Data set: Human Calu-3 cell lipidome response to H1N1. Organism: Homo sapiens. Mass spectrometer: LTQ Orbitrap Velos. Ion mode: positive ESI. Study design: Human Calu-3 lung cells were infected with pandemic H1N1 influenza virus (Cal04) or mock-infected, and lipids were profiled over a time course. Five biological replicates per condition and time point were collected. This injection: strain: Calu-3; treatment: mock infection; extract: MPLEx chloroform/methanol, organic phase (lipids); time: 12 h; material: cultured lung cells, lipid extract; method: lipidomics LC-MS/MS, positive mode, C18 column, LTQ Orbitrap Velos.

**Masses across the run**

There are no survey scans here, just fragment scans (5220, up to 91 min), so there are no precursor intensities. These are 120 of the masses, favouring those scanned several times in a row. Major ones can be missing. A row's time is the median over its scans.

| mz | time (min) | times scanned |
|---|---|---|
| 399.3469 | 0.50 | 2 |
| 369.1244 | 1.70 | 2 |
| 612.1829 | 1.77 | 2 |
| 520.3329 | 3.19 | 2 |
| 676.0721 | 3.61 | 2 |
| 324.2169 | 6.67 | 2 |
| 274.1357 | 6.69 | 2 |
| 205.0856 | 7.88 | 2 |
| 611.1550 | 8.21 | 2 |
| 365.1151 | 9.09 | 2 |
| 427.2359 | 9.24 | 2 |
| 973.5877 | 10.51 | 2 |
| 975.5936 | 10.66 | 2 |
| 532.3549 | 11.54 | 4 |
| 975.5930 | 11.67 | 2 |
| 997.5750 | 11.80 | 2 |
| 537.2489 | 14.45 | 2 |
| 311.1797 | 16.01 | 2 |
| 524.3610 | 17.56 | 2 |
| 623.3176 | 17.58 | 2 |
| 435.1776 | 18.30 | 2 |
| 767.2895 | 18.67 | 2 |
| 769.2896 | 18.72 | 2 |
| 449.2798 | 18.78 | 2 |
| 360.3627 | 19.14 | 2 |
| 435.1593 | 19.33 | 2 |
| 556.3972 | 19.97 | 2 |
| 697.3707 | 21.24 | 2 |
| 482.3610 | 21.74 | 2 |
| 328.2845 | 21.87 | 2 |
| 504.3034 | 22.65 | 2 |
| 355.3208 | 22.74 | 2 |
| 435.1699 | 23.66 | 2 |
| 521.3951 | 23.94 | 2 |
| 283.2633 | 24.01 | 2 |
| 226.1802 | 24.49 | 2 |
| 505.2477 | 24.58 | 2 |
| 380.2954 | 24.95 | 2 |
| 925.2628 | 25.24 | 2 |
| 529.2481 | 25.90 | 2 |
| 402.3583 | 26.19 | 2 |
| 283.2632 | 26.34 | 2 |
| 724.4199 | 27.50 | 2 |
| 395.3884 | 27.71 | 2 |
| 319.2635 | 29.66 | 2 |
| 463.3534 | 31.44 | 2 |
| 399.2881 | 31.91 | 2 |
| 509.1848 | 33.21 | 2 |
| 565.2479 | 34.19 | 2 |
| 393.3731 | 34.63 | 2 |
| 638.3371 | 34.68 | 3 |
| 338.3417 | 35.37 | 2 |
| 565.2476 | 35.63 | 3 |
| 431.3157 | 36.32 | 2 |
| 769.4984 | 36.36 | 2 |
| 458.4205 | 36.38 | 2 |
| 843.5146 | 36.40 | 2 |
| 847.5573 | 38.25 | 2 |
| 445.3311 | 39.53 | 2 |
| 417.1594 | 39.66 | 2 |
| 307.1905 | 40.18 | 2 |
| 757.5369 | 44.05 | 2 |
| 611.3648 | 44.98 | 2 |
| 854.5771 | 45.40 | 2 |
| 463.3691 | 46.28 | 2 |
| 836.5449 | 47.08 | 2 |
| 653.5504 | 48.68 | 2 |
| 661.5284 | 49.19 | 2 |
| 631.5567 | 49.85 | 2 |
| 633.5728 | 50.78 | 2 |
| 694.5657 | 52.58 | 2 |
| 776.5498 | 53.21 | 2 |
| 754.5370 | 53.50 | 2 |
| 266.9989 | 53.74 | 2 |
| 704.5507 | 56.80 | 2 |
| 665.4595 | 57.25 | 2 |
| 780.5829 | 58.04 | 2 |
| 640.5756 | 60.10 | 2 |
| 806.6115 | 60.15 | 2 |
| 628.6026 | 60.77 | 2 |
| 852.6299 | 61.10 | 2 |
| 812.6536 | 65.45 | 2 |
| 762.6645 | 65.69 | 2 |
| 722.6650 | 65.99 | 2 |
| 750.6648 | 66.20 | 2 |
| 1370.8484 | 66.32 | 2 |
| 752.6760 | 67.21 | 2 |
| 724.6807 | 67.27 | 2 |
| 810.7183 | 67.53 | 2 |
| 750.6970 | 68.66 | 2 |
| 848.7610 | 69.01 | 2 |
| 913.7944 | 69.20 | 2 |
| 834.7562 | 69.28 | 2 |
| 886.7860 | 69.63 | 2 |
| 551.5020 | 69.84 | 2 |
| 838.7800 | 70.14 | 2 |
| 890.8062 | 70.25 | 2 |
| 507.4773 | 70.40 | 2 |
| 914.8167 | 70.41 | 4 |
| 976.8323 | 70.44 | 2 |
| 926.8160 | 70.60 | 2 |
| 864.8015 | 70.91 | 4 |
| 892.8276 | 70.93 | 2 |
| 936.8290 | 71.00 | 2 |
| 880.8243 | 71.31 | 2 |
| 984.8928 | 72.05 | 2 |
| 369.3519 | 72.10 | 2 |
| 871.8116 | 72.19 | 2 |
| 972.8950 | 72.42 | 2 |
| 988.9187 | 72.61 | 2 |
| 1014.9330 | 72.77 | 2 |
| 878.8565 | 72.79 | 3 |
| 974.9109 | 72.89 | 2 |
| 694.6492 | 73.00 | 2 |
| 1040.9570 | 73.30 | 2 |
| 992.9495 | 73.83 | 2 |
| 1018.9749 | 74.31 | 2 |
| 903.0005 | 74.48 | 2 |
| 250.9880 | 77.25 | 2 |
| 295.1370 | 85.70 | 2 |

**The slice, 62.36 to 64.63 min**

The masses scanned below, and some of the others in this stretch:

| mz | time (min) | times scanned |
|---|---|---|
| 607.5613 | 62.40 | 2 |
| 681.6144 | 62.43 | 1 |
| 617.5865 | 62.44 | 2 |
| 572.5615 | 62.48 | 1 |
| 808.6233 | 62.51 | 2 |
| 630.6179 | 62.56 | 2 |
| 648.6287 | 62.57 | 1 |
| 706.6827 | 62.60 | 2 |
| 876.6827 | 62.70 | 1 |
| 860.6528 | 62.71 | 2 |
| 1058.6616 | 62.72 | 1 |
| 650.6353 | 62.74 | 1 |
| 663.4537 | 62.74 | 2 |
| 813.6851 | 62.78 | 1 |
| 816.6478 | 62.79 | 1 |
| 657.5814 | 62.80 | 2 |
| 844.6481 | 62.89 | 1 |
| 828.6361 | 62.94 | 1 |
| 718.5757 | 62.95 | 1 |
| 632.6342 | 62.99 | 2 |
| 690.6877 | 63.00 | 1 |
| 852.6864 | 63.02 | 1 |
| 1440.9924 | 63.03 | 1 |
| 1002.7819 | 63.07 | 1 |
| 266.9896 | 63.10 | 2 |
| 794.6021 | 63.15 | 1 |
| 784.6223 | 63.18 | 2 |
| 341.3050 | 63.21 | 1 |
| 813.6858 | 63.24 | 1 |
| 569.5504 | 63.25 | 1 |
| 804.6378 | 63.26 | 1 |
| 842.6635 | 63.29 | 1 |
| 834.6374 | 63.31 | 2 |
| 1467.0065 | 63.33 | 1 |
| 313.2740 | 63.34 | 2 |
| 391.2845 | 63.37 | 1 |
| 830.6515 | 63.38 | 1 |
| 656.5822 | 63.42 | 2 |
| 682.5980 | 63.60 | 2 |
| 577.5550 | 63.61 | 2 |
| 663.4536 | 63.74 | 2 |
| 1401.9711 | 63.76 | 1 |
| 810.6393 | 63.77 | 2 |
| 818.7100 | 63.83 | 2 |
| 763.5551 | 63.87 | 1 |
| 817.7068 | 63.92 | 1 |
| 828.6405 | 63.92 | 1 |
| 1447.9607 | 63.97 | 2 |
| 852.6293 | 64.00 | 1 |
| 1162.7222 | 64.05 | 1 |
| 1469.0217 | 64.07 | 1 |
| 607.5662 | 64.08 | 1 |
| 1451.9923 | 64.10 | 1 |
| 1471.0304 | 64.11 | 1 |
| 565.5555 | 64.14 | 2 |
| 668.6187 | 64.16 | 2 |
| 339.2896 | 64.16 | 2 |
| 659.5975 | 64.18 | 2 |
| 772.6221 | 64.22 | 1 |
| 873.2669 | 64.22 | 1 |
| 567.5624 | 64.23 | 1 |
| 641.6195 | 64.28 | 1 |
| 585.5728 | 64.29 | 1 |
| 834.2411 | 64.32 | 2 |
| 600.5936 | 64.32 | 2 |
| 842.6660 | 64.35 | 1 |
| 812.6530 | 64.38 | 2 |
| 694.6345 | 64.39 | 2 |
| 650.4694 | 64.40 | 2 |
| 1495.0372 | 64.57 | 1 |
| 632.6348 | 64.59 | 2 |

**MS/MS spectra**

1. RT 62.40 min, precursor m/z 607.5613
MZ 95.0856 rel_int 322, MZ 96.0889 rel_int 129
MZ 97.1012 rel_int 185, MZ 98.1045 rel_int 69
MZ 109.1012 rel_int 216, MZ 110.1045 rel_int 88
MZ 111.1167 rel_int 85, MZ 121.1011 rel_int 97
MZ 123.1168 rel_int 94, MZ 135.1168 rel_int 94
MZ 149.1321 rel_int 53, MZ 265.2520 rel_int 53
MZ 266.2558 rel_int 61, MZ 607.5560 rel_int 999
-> Small ions: 149.1321 C11H17+, 135.1168 C10H15+, 123.1168 C9H15+, 121.1011 C9H13+, 111.1167 C8H15+, 109.1012 C8H13+, 97.1012 C7H13+, 95.0856 C7H11+.

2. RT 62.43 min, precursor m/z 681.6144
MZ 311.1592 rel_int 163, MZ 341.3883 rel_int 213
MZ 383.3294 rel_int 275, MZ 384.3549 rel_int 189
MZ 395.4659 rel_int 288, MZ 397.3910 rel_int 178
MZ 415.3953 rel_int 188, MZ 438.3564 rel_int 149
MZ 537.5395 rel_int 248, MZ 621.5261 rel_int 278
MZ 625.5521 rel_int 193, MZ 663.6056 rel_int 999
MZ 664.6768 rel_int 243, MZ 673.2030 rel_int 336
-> Best ion formula, uncertain: C41H81N2O5+.

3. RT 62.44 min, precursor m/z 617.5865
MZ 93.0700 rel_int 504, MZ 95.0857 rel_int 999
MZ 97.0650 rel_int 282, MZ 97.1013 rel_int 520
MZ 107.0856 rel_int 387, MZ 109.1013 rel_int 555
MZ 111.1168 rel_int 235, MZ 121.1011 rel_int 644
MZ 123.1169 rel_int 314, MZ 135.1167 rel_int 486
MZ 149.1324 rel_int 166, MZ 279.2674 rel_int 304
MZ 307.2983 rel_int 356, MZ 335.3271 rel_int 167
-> Ranked ion formulas (unconfirmed): C41H77O3+, score 0.78. If right, neutral C41H76O3, [M+H]+. Under C41H77O3+: fragments: 307.2983 C21H39O+, 279.2674 C19H35O+, 149.1324 C11H17+, 135.1167 C10H15+, 123.1169 C9H15+, 121.1011 C9H13+, 111.1168 C8H15+, 109.1013 C8H13+, 107.0856 C8H11+, 97.1013 C7H13+, 97.0650 C6H9O+, 95.0857 C7H11+, 93.0700 C7H9+.

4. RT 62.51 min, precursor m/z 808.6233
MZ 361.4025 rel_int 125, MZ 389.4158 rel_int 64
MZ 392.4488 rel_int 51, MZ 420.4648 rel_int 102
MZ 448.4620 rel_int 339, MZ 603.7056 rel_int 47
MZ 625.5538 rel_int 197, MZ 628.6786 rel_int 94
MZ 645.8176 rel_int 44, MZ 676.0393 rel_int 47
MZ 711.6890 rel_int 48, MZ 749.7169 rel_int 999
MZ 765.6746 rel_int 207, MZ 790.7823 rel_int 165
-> Best ion formula, uncertain: C47H87NO7P+. A better scan would help confirm this. Much of the strong signal is not assigned to this ion.

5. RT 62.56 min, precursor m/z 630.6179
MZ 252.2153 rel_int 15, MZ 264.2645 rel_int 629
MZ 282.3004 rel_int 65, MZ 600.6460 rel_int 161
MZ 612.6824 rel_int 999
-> Best ion formula, uncertain: C42H80NO2+. Much of the strong signal is not assigned to this ion.

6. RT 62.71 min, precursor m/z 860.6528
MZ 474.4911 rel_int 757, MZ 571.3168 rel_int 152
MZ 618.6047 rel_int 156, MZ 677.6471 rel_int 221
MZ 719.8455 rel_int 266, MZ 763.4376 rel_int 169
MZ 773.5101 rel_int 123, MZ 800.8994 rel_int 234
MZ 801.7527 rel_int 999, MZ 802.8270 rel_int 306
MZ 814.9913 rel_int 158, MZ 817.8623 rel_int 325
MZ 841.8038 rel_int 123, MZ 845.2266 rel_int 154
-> The ion is C51H91NO7P+. A better scan would help confirm this.

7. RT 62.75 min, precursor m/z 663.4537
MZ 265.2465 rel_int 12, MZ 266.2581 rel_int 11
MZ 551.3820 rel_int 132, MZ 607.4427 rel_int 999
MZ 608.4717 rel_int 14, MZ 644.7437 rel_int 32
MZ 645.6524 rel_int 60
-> The ion is C42H64O4P+. A better scan would help confirm this. Much of the strong signal is not assigned to this ion.

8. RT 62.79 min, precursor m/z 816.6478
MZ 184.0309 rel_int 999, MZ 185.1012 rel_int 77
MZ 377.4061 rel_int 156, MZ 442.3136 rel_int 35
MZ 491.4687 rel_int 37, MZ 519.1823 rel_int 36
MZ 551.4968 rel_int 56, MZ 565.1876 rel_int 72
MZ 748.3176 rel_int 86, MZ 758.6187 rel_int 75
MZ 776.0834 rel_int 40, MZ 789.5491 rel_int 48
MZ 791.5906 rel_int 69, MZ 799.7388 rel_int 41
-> Ion C46H91NO8P+, likely [M+H]+ of C46H90NO8P; structure open. Confidence 0.74. Likely class: Glycerophospholipids.

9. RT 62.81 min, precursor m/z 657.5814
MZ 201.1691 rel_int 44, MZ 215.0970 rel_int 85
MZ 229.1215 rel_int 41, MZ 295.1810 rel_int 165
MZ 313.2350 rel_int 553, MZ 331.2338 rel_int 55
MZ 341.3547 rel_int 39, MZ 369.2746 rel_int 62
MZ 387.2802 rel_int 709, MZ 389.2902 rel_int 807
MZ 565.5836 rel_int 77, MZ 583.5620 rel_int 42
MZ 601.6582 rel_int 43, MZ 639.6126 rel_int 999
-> The ion is C43H77O4+. A better scan would help confirm this. Much of the strong signal is not assigned to this ion.

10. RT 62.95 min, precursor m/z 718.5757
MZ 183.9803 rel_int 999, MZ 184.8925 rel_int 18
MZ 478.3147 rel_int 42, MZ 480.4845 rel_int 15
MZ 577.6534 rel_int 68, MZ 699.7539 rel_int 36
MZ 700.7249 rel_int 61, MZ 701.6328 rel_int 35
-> Best ion formula, uncertain: C40H81NO7P+. A better scan would help confirm this.

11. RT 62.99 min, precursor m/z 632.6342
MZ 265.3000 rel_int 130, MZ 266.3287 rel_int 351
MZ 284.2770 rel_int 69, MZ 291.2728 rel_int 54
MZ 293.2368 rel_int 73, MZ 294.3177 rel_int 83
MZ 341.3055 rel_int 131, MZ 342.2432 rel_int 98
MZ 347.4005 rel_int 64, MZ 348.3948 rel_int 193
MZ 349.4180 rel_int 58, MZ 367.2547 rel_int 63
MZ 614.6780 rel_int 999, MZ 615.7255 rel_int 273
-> The ion is C42H82NO2+. A better scan would help confirm this.

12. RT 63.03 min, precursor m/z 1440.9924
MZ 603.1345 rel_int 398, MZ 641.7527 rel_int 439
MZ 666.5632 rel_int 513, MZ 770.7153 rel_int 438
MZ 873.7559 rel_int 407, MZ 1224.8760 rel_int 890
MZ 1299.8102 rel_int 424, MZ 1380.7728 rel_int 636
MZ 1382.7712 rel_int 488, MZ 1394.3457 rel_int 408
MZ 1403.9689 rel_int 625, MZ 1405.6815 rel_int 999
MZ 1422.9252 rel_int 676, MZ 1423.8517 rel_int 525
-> Best ion formula, uncertain: C79H144NO17P2+. Much of the strong signal is not assigned to this ion.

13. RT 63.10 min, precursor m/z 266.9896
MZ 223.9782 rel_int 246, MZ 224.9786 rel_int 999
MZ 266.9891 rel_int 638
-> Likely inorganic or metal-containing ion. Confidence 0.80.

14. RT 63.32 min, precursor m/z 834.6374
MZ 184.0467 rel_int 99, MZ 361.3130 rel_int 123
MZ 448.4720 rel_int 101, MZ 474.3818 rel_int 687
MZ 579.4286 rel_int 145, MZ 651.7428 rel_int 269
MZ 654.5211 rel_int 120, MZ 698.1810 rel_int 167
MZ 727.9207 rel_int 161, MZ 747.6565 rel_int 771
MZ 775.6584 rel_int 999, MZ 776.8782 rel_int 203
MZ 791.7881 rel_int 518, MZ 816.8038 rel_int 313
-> Best ion formula, uncertain: C49H89NO7P+.

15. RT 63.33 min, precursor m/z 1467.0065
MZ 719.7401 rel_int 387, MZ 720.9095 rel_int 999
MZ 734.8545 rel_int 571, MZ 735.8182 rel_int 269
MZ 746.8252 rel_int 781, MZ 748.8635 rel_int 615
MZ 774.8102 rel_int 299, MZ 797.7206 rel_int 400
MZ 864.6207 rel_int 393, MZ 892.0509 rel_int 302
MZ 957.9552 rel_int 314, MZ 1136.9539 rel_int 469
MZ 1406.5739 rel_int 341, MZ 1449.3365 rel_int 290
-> Best ion formula, uncertain: C81H146NO17P2+. Much of the strong signal is not assigned to this ion.

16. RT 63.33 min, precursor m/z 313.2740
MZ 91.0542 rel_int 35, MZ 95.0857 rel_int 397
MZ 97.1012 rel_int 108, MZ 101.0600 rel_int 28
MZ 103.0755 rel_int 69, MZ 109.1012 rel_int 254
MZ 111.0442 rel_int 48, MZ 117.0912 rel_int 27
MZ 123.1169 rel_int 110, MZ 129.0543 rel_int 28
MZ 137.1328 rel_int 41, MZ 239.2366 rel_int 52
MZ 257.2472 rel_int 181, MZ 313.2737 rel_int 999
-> Likely the lipid MG 16:0 (C19H38O4, [M+H-H2O]+). Confidence 0.72.
Peak formulas, by exact mass:
- 313.2737: C19H37O3+ precursor
- 257.2472: C16H33O2+ (loss of C3H4O)
- 239.2366: C16H31O+ (loss of C3H6O2)
- 137.1328: C10H17+
- 129.0543: C6H9O3+
- 123.1169: C9H15+
- 117.0912: C6H13O2+
- 111.0442: C6H7O2+
- 109.1012: C8H13+
- 103.0755: C5H11O2+
- 101.0600: C5H9O2+
- 97.1012: C7H13+
- 95.0857: C7H11+
- 91.0542: C7H7+

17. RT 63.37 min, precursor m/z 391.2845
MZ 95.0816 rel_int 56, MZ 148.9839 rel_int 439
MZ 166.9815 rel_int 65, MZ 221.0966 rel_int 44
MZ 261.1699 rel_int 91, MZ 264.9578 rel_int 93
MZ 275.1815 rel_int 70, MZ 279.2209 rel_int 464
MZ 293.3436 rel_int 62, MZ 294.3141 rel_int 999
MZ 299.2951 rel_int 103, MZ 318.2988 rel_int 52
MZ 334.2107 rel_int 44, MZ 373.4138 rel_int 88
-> Best ion formula, uncertain: C24H39O4+. A better scan would help confirm this. Much of the strong signal is not assigned to this ion.

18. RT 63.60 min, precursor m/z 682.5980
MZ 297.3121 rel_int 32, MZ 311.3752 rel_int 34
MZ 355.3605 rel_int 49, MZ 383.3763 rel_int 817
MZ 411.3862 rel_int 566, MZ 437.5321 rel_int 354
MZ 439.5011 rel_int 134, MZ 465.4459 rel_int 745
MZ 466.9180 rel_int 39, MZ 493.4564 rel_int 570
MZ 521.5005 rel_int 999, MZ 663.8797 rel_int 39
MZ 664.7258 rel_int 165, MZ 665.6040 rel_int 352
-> The ion is C41H80NO6+. A better scan would help confirm this.

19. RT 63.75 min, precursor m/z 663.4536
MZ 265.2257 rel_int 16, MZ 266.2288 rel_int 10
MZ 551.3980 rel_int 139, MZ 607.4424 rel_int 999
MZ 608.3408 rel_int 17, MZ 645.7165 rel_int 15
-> The ion is C42H64O4P+. A better scan would help confirm this. Much of the strong signal is not assigned to this ion.

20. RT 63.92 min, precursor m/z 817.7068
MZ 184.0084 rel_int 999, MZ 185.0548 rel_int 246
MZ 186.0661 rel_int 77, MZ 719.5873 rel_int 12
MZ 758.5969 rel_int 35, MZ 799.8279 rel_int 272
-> Best ion formula, uncertain: C47H96N2O6P+. The selected precursor is its M+2 isotope peak.

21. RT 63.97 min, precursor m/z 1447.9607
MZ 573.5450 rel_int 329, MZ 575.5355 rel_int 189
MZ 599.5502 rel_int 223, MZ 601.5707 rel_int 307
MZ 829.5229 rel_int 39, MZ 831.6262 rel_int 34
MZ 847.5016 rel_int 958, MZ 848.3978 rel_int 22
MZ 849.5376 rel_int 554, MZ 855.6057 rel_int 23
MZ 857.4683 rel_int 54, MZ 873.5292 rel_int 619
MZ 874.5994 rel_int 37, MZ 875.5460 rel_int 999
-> Best ion formula, uncertain: C79H142NaO17P2+. This ion alone may not settle the call. Much of the strong signal is not assigned to this ion.

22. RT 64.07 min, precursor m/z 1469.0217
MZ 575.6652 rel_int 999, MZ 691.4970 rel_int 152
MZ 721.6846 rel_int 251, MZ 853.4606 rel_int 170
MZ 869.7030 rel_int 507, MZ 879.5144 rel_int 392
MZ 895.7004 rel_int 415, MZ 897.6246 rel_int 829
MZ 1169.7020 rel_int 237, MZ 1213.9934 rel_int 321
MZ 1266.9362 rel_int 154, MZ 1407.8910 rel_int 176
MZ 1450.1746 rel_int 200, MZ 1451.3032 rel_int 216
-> Best ion formula, uncertain: C81H148NO17P2+. Much of the strong signal is not assigned to this ion.

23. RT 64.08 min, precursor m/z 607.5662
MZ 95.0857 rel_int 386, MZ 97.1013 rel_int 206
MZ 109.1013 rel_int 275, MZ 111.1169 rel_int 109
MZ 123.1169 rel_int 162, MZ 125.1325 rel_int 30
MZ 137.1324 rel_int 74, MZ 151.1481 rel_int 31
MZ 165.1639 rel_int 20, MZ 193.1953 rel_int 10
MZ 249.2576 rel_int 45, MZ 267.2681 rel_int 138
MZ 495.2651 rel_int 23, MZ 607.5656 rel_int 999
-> The ion is C39H75O4+. Confidence 1.00.
Peak formulas, by exact mass:
- 607.5656: C39H75O4+ precursor
- 267.2681: C18H35O+
- 249.2576: C18H33+
- 165.1639: C12H21+
- 151.1481: C11H19+
- 137.1324: C10H17+
- 125.1325: C9H17+
- 123.1169: C9H15+
- 111.1169: C8H15+
- 109.1013: C8H13+
- 97.1013: C7H13+
- 95.0857: C7H11+

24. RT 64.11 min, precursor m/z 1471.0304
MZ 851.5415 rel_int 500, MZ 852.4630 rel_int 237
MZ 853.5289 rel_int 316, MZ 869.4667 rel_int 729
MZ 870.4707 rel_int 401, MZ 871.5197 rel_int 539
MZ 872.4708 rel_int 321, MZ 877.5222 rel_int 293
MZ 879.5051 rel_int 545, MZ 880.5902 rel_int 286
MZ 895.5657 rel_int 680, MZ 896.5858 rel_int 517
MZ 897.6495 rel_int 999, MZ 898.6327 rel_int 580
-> Best ion formula, uncertain: C81H148NO17P2+. The selected precursor is its M+2 isotope peak.

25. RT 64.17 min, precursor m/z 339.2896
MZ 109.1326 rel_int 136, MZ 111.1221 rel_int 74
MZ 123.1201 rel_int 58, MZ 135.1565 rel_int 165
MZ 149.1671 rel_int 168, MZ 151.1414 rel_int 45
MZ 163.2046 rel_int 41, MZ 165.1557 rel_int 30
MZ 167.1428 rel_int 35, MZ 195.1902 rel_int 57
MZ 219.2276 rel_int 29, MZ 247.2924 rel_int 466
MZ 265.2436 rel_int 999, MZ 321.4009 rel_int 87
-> The ion is C21H39O3+. A better scan would help confirm this. Much of the strong signal is not assigned to this ion.

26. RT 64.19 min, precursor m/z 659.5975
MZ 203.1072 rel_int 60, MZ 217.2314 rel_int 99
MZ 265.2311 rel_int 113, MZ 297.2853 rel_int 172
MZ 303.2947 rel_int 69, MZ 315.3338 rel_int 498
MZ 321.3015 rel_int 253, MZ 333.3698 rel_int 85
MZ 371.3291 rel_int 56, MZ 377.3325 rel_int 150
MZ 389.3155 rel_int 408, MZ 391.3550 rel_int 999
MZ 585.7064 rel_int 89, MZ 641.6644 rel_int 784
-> The ion is C43H79O4+. A better scan would help confirm this.

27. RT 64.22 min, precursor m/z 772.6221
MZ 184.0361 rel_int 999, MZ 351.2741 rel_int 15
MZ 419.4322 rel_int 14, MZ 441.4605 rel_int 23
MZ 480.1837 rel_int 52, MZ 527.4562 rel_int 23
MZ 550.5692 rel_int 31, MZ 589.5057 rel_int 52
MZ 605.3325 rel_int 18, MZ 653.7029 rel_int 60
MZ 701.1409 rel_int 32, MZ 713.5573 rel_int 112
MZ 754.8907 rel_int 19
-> Best ion formula, uncertain: C44H87NO7P+. Confidence 0.55.
Peak formulas, by exact mass:
- 184.0361: C4H11NO5P+

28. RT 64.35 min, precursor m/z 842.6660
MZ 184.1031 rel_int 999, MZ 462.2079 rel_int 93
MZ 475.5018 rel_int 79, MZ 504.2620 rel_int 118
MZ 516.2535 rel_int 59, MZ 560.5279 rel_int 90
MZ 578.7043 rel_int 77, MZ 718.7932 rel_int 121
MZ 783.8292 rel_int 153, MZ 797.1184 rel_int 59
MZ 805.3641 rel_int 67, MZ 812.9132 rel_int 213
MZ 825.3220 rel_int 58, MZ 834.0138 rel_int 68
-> Best ion formula, uncertain: C48H93NO8P+. A better scan would help confirm this.

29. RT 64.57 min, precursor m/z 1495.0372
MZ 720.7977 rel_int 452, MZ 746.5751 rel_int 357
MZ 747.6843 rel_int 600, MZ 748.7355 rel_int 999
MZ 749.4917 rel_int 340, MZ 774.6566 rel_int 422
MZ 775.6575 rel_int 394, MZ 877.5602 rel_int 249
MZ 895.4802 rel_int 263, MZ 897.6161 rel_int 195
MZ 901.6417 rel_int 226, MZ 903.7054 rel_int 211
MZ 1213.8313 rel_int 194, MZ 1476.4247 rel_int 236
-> Best ion formula, uncertain: C83H150NO17P2+. Much of the strong signal is not assigned to this ion.

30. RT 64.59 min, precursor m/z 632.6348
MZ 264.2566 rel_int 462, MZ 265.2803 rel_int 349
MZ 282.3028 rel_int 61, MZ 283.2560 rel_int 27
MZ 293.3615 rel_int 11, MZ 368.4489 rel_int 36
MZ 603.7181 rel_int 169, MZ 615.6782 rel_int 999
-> The ion is C42H82NO2+. A better scan would help confirm this. Much of the strong signal is not assigned to this ion.

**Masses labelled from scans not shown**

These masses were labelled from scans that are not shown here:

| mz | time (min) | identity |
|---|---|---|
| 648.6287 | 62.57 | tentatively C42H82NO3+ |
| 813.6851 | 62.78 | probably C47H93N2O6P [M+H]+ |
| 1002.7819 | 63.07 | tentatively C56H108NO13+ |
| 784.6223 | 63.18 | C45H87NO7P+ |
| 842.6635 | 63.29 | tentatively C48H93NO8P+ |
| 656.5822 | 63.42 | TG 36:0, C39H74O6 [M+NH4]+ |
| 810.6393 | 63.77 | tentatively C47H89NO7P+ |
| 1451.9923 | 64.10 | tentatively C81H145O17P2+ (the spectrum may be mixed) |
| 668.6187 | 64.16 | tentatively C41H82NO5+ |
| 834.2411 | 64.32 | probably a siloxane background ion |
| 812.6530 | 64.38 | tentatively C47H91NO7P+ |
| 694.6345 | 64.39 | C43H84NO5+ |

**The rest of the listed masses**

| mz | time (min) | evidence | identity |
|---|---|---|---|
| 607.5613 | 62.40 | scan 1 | unknown |
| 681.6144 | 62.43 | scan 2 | tentatively C41H81N2O5+ |
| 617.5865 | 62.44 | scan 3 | unknown |
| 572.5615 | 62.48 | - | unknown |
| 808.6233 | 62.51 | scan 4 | tentatively C47H87NO7P+ (the spectrum may be mixed) |
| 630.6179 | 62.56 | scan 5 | tentatively C42H80NO2+ (the spectrum may be mixed) |
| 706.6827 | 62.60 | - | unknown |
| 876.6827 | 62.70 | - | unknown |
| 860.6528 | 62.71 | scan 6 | probably C51H91NO7P+ |
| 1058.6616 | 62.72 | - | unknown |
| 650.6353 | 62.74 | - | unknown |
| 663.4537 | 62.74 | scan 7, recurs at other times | probably C42H64O4P+ (the spectrum may be mixed) (perhaps background, or a peak's tail) |
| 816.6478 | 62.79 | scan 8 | probably C46H90NO8P [M+H]+ |
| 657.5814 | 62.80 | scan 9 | probably C43H77O4+ (the spectrum may be mixed) |
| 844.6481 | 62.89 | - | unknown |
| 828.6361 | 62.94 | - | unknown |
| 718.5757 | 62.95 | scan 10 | tentatively C40H81NO7P+ |
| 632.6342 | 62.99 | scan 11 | probably C42H82NO2+ |
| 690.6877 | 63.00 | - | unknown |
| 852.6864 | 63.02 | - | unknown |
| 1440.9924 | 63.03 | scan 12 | tentatively C79H144NO17P2+ (the spectrum may be mixed) |
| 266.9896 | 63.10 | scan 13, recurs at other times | probably an inorganic or metal-containing ion (perhaps background, or a peak's tail) |
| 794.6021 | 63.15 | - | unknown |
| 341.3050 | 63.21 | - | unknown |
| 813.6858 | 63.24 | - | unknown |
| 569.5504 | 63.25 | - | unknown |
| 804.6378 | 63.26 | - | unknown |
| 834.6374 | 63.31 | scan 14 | tentatively C49H89NO7P+ |
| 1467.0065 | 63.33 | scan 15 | tentatively C81H146NO17P2+ (the spectrum may be mixed) |
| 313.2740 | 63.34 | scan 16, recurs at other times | likely MG 16:0, C19H38O4 [M+H-H2O]+ (perhaps background, or a peak's tail) |
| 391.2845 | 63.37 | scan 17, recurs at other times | tentatively C24H39O4+ (the spectrum may be mixed) (perhaps background, or a peak's tail) |
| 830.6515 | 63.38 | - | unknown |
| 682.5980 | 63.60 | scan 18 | probably C41H80NO6+ |
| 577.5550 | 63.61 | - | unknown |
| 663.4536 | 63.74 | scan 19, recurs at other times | probably C42H64O4P+ (the spectrum may be mixed) (perhaps background, or a peak's tail) |
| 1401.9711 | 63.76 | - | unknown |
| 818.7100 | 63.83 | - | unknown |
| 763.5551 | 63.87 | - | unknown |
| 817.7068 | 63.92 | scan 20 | perhaps an isotope peak of C47H96N2O6P+ |
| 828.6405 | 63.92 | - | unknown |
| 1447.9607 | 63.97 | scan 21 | tentatively C79H142NaO17P2+ (the spectrum may be mixed) |
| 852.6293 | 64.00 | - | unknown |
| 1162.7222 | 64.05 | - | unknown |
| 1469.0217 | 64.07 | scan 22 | tentatively C81H148NO17P2+ (the spectrum may be mixed) |
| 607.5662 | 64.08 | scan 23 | C39H75O4+ |
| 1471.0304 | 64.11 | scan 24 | perhaps an isotope peak of C81H148NO17P2+ |
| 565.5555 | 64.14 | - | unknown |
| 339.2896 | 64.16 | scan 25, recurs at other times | probably C21H39O3+ (the spectrum may be mixed) (perhaps background, or a peak's tail) |
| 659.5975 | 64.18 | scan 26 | probably C43H79O4+ |
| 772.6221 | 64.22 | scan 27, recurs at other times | tentatively C44H87NO7P+ (perhaps background, or a peak's tail) |
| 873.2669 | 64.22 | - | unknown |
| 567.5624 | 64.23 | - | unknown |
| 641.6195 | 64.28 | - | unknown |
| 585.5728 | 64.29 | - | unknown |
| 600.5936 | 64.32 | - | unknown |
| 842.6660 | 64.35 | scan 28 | tentatively C48H93NO8P+ |
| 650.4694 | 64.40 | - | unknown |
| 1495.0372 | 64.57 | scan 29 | tentatively C83H150NO17P2+ (the spectrum may be mixed) |
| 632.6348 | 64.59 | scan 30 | probably C42H82NO2+ (the spectrum may be mixed) |